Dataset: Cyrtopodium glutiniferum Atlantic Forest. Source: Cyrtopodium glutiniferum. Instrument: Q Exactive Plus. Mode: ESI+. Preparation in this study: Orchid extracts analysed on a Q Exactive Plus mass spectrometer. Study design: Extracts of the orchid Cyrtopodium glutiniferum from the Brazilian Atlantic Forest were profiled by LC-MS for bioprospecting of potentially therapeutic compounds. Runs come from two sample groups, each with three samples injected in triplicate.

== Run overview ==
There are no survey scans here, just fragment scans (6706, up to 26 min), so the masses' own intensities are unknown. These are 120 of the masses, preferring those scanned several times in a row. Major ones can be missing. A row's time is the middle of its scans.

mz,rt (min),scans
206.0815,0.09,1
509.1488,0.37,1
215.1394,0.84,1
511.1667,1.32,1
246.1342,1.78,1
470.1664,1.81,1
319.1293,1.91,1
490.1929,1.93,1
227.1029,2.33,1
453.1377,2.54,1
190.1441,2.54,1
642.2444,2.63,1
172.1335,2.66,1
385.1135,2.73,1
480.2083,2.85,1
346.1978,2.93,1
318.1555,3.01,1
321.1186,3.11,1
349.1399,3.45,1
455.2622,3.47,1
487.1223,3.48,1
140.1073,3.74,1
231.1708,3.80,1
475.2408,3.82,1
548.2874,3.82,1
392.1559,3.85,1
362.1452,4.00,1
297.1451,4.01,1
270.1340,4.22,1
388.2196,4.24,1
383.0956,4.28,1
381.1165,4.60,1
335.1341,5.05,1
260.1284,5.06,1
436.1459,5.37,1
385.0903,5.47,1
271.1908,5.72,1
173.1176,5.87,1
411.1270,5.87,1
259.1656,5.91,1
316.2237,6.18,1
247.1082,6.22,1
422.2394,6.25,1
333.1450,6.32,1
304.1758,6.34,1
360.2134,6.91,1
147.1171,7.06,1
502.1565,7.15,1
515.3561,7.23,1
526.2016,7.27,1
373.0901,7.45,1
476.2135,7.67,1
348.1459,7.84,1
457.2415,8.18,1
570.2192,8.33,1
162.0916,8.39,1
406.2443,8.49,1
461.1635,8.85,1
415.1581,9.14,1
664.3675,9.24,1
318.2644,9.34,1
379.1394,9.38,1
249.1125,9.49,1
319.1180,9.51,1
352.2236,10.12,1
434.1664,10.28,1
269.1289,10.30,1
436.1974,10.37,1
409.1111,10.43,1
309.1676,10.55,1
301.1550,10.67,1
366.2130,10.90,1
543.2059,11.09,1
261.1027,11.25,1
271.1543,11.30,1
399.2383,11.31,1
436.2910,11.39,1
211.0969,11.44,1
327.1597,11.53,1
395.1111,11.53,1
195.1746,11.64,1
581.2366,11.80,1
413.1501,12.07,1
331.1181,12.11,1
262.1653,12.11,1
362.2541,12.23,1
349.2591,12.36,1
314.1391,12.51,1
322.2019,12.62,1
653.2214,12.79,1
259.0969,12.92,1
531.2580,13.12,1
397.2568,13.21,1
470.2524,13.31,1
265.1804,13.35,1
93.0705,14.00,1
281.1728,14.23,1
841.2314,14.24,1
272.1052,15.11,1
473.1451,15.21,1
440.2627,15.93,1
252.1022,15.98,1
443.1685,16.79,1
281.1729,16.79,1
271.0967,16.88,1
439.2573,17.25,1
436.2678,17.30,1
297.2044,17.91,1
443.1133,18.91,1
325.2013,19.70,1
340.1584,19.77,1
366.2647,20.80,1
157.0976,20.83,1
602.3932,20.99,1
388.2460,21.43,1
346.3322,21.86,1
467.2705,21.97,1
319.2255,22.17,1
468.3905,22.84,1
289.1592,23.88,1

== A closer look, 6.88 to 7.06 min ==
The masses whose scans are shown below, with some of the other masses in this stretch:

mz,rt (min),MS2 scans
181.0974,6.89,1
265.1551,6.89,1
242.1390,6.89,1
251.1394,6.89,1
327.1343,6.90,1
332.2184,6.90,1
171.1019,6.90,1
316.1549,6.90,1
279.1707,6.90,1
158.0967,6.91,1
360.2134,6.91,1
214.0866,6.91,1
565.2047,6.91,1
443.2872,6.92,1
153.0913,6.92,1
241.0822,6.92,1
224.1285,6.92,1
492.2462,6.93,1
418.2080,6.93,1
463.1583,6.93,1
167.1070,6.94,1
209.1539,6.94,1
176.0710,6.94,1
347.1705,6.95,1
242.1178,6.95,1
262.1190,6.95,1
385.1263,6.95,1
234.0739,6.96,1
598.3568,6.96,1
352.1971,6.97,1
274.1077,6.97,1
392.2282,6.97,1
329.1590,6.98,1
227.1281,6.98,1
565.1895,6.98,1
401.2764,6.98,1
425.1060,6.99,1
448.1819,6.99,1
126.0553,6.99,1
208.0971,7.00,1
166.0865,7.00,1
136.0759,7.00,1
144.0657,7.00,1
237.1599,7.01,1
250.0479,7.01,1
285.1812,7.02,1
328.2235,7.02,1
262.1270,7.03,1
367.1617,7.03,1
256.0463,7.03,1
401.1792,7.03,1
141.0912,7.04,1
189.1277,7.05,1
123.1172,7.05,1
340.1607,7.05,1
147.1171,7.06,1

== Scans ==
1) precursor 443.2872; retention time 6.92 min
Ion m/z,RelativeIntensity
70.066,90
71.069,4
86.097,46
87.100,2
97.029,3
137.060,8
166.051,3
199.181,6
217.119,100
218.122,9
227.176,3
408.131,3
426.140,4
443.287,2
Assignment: C21H39N4O6+; most likely C21H38N4O6 as [M+H]+. No structure assigned. Likely class: Polypeptides.
Possible structures for C21H38N4O6 [M+H]+ (probability):
CCC(C)C(N)C(=O)NC(C(=O)N1CCCC1C(=O)NC(C(=O)O)C(C)O)C(C)CC (in silico) (5%)
CCC(C)C(NC(=O)C(N)CC(C)C)C(=O)N1CCCC1C(=O)NC(C(=O)O)C(C)O (in silico) (4%)
CCC(C)C(N)C(=O)NC(CC(C)C)C(=O)N1CCCC1C(=O)NC(C(=O)O)C(C)O (in silico) (3%)
something else (88%)

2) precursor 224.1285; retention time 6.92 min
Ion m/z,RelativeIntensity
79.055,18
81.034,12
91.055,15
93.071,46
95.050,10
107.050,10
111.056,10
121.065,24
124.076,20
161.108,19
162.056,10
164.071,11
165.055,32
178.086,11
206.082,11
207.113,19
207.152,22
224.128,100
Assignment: The ion is C12H18NO3+.

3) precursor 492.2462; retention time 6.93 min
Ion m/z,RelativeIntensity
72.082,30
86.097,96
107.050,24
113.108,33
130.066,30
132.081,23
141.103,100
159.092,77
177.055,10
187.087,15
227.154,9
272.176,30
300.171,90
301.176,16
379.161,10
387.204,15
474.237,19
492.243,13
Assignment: C23H34N5O7+; most likely C23H33N5O7 as [M+H]+. No structure assigned. Likely class: Polypeptides.
Possible structures for C23H33N5O7 [M+H]+ (probability):
CCC(C)C(N)C(=O)NC(Cc1c[nH]c2ccccc12)C(=O)NC(CO)C(=O)NC(CO)C(=O)O (in silico) (17%)
something else (83%)

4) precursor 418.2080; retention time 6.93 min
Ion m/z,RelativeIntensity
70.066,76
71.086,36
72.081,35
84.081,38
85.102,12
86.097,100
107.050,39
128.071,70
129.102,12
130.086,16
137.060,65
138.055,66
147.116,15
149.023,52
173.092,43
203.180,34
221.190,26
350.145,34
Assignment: Tentative composition C19H32NO9+.

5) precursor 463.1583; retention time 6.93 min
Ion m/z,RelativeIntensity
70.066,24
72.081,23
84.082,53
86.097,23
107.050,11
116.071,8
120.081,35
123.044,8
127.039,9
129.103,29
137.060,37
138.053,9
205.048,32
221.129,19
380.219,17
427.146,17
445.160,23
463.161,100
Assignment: Fragments with one fitting formula: 129.103 C6H13N2O+, 120.081 C8H10N+, 84.082 C5H10N+, 72.081 C4H10N+, 70.066 C4H8N+. Often a marker: 120.081 (phenylalanine immonium), 84.082 (lysine or pipecolate immonium), 70.066 (proline immonium); isomers are possible. Ranked ion formulas (unconfirmed): C19H23N6O8+, score 0.19.

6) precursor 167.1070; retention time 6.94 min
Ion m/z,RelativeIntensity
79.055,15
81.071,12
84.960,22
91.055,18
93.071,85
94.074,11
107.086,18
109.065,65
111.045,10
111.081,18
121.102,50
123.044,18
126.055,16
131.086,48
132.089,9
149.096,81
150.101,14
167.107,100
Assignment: The ion is C10H15O2+. Possibly formed in the source.

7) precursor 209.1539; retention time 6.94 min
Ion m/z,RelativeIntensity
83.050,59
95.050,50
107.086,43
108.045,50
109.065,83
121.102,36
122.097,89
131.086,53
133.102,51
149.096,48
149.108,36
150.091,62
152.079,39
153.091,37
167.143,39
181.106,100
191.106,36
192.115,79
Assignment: Neutral losses: C2H2O to 167.143, C4H8 to 153.091. The ion is C13H21O2+. Possibly formed in the source.

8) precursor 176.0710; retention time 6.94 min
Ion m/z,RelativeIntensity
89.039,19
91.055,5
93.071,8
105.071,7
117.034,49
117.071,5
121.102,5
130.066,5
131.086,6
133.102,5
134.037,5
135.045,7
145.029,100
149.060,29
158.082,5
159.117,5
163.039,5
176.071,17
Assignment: The ion is C10H10NO2+.

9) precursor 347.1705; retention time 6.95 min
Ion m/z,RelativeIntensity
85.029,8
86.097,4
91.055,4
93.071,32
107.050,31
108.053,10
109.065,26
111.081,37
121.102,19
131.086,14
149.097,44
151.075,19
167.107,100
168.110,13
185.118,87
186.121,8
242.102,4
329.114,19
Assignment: C16H27O8+; most likely C16H26O8 as [M+H]+. No structure assigned.

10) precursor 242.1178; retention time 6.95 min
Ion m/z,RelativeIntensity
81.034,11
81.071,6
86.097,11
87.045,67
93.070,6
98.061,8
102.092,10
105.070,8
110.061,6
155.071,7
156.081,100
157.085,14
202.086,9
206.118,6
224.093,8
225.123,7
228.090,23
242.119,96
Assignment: C15H16NO2+; most likely C15H16NO2 as [M]+. No structure assigned.

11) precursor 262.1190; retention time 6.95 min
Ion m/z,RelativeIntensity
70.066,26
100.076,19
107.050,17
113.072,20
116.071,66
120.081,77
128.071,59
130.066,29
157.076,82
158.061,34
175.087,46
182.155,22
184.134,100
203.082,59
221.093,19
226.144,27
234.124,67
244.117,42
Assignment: Neutral losses: CO to 234.124. C13H16N3O3+; most likely C13H15N3O3 as [M+H]+. No structure assigned.

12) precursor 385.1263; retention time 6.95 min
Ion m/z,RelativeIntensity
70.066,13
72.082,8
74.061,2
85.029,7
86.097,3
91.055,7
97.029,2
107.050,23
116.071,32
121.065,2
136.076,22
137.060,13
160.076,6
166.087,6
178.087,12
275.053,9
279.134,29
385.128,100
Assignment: Comes out with scan 9, and together they fit one molecule, C16H26O8, as [M+H]+ there and [M+K]+ here. From this scan alone: Fragments with one fitting formula: 136.076 C8H10NO+, 116.071 C5H10NO2+, 107.050 C7H7O+, 85.029 C4H5O2+, 72.082 C4H10N+. Often a marker: 136.076 (tyrosine immonium); isomers are possible.

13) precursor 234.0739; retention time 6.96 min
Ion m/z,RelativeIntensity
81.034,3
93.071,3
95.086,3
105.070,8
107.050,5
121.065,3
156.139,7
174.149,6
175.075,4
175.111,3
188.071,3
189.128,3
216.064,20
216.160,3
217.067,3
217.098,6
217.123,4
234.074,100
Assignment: C10H13NNaO4+; most likely C10H13NO4 as [M+Na]+. No structure assigned.

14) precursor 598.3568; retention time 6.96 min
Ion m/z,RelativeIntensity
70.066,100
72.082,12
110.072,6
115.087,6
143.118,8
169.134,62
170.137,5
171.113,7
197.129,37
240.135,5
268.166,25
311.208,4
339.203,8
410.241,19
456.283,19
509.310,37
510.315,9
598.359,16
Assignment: C27H48N7O8+; most likely C27H47N7O8 as [M+H]+. No structure assigned. Likely class: Polypeptides.

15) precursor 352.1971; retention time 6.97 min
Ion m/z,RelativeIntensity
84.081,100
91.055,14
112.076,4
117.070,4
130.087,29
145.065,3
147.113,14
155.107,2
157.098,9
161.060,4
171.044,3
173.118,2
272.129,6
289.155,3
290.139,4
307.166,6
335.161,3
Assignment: Fragments with one fitting formula: 130.087 C6H12NO2+, 91.055 C7H7+, 84.081 C5H10N+. Often a marker: 84.081 (lysine or pipecolate immonium); isomers are possible. Ranked ion formulas (unconfirmed): C15H30NO8+, score 0.57.

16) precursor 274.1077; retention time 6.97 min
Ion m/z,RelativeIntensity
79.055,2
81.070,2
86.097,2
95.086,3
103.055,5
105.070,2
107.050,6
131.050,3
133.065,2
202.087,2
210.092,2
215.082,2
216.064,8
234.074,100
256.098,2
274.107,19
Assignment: Fragments with one fitting formula: 107.050 C7H7O+, 103.055 C8H7+.

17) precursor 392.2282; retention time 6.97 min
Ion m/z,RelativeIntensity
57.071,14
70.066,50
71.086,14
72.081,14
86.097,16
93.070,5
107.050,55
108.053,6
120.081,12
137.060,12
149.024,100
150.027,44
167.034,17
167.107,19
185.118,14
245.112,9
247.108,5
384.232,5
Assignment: Tentative composition C18H34NO8+. This spectrum alone may not be enough to confirm it.

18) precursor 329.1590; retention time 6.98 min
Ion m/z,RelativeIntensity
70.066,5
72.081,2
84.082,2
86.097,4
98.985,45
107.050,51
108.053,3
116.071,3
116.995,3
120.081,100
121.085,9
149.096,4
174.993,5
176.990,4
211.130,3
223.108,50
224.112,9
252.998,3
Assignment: Fragments with one fitting formula: 120.081 C8H10N+, 107.050 C7H7O+. Often a marker: 120.081 (phenylalanine immonium); isomers are possible.

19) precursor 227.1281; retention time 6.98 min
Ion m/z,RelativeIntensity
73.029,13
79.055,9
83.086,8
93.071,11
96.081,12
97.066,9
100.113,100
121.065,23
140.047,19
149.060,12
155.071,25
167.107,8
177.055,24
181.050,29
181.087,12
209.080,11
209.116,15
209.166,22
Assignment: Neutral losses: C2H6O to 181.087. C12H19O4+; most likely C12H18O4 as [M+H]+. No structure assigned. Much of the strong signal is not assigned to this ion.

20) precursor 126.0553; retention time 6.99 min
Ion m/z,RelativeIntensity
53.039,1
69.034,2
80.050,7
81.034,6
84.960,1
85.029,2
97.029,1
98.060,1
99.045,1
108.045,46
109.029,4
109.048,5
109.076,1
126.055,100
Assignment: The ion is C6H8NO2+.

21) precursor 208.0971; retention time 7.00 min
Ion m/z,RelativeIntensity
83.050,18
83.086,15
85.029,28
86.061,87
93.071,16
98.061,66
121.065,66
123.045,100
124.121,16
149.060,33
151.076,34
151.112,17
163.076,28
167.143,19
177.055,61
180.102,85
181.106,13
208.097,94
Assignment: The ion is C11H14NO3+.

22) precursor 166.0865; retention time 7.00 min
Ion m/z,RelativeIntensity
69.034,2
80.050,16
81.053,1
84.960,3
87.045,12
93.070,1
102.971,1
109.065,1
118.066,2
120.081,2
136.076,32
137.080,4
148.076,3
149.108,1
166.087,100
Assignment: The ion is C9H12NO2+.

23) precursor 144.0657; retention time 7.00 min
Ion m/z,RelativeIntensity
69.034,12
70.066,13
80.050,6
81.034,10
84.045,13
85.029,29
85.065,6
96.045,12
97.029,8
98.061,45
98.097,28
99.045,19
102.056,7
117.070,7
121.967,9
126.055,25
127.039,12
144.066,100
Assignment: The ion is C6H10NO3+.

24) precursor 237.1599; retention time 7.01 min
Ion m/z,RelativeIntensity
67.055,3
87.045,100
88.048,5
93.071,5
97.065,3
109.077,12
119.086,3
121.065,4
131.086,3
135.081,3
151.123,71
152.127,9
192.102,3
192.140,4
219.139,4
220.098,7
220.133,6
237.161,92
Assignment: Tentative composition C13H21N2O2+.

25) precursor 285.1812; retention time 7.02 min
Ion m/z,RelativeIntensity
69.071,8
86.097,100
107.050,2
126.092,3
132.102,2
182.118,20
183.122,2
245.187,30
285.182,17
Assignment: The ion is C14H25N2O4+.

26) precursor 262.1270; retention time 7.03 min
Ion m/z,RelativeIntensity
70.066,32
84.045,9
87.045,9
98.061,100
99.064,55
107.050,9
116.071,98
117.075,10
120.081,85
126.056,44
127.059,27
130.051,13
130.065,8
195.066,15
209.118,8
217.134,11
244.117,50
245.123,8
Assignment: Neutral losses: H2O to 244.117. Fragments with one fitting formula: 120.081 C8H10N+, 107.050 C7H7O+, 98.061 C5H8NO+, 84.045 C4H6NO+, 70.066 C4H8N+. Often a marker: 120.081 (phenylalanine immonium), 70.066 (proline immonium); isomers are possible. Ranked ion formulas (unconfirmed): C9H21NNaO6+, score 0.08.

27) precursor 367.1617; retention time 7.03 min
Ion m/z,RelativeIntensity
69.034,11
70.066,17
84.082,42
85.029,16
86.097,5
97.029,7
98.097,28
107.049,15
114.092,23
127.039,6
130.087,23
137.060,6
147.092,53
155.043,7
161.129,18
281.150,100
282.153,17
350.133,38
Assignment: C16H23N4O6+; most likely C16H22N4O6 as [M+H]+. No structure assigned. This scan alone may not settle the call.

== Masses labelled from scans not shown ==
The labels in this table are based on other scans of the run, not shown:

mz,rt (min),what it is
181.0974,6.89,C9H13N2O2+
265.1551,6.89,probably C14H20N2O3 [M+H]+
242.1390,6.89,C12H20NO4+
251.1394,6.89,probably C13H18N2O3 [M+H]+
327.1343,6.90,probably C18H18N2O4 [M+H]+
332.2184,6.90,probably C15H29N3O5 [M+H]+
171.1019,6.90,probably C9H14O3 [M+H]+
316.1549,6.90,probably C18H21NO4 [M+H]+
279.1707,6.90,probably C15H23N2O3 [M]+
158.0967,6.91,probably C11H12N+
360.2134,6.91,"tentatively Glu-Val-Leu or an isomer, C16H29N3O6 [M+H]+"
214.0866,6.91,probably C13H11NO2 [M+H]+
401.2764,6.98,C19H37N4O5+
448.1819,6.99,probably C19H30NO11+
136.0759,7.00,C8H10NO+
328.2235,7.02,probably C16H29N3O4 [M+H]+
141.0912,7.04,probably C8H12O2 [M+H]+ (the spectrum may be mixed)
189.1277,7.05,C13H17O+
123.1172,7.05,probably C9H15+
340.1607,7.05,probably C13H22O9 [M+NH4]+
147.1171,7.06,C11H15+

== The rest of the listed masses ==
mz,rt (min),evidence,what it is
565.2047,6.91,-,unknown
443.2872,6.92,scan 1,probably C21H38N4O6 [M+H]+
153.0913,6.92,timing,probably [M+H-H2O]+ of the molecule that gives 171.1019 (C9H14O3)
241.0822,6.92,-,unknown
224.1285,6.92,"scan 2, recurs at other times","C12H18NO3+ (perhaps background, or a peak's tail)"
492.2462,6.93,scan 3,probably C23H33N5O7 [M+H]+
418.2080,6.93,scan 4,tentatively C19H32NO9+
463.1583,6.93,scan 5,unknown
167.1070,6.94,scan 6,C10H15O2+
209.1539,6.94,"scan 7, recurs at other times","C13H21O2+ (perhaps background, or a peak's tail)"
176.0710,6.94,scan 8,C10H10NO2+
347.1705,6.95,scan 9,probably C16H26O8 [M+H]+
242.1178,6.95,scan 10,probably C15H16NO2 [M]+
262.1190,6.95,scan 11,probably C13H15N3O3 [M+H]+
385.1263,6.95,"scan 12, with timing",probably [M+K]+ of the molecule that gives 347.1705 (C16H26O8)
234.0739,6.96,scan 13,probably C10H13NO4 [M+Na]+
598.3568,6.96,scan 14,probably C27H47N7O8 [M+H]+
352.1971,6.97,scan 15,unknown
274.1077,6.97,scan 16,unknown
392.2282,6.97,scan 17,tentatively C18H34NO8+
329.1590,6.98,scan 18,unknown
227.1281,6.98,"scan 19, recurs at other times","probably C12H18O4 [M+H]+ (the spectrum may be mixed) (perhaps background, or a peak's tail)"
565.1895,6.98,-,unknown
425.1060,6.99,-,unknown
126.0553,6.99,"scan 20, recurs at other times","C6H8NO2+ (perhaps background, or a peak's tail)"
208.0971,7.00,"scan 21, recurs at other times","C11H14NO3+ (perhaps background, or a peak's tail)"
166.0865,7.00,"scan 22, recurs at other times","C9H12NO2+ (perhaps background, or a peak's tail)"
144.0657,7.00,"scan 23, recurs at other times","C6H10NO3+ (perhaps background, or a peak's tail)"
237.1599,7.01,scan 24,tentatively C13H21N2O2+
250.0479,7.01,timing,probably [M+K]+ of the molecule that gives 234.0739 (C10H13NO4)
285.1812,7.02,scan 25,C14H25N2O4+
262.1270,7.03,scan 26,unknown
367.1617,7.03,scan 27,probably C16H22N4O6 [M+H]+
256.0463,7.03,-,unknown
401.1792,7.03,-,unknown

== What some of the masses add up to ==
- At 6.90 min, 2 masses probably come from one molecule, C9H14O3: 171.1019 [M+H]+ and 153.0913 [M+H-H2O]+.
- At 6.95 min, 2 masses probably come from one molecule, C16H26O8: 347.1705 [M+H]+ and 385.1263 [M+K]+.
- At 6.96 min, 2 masses probably come from one molecule, C10H13NO4: 234.0739 [M+Na]+ and 250.0479 [M+K]+.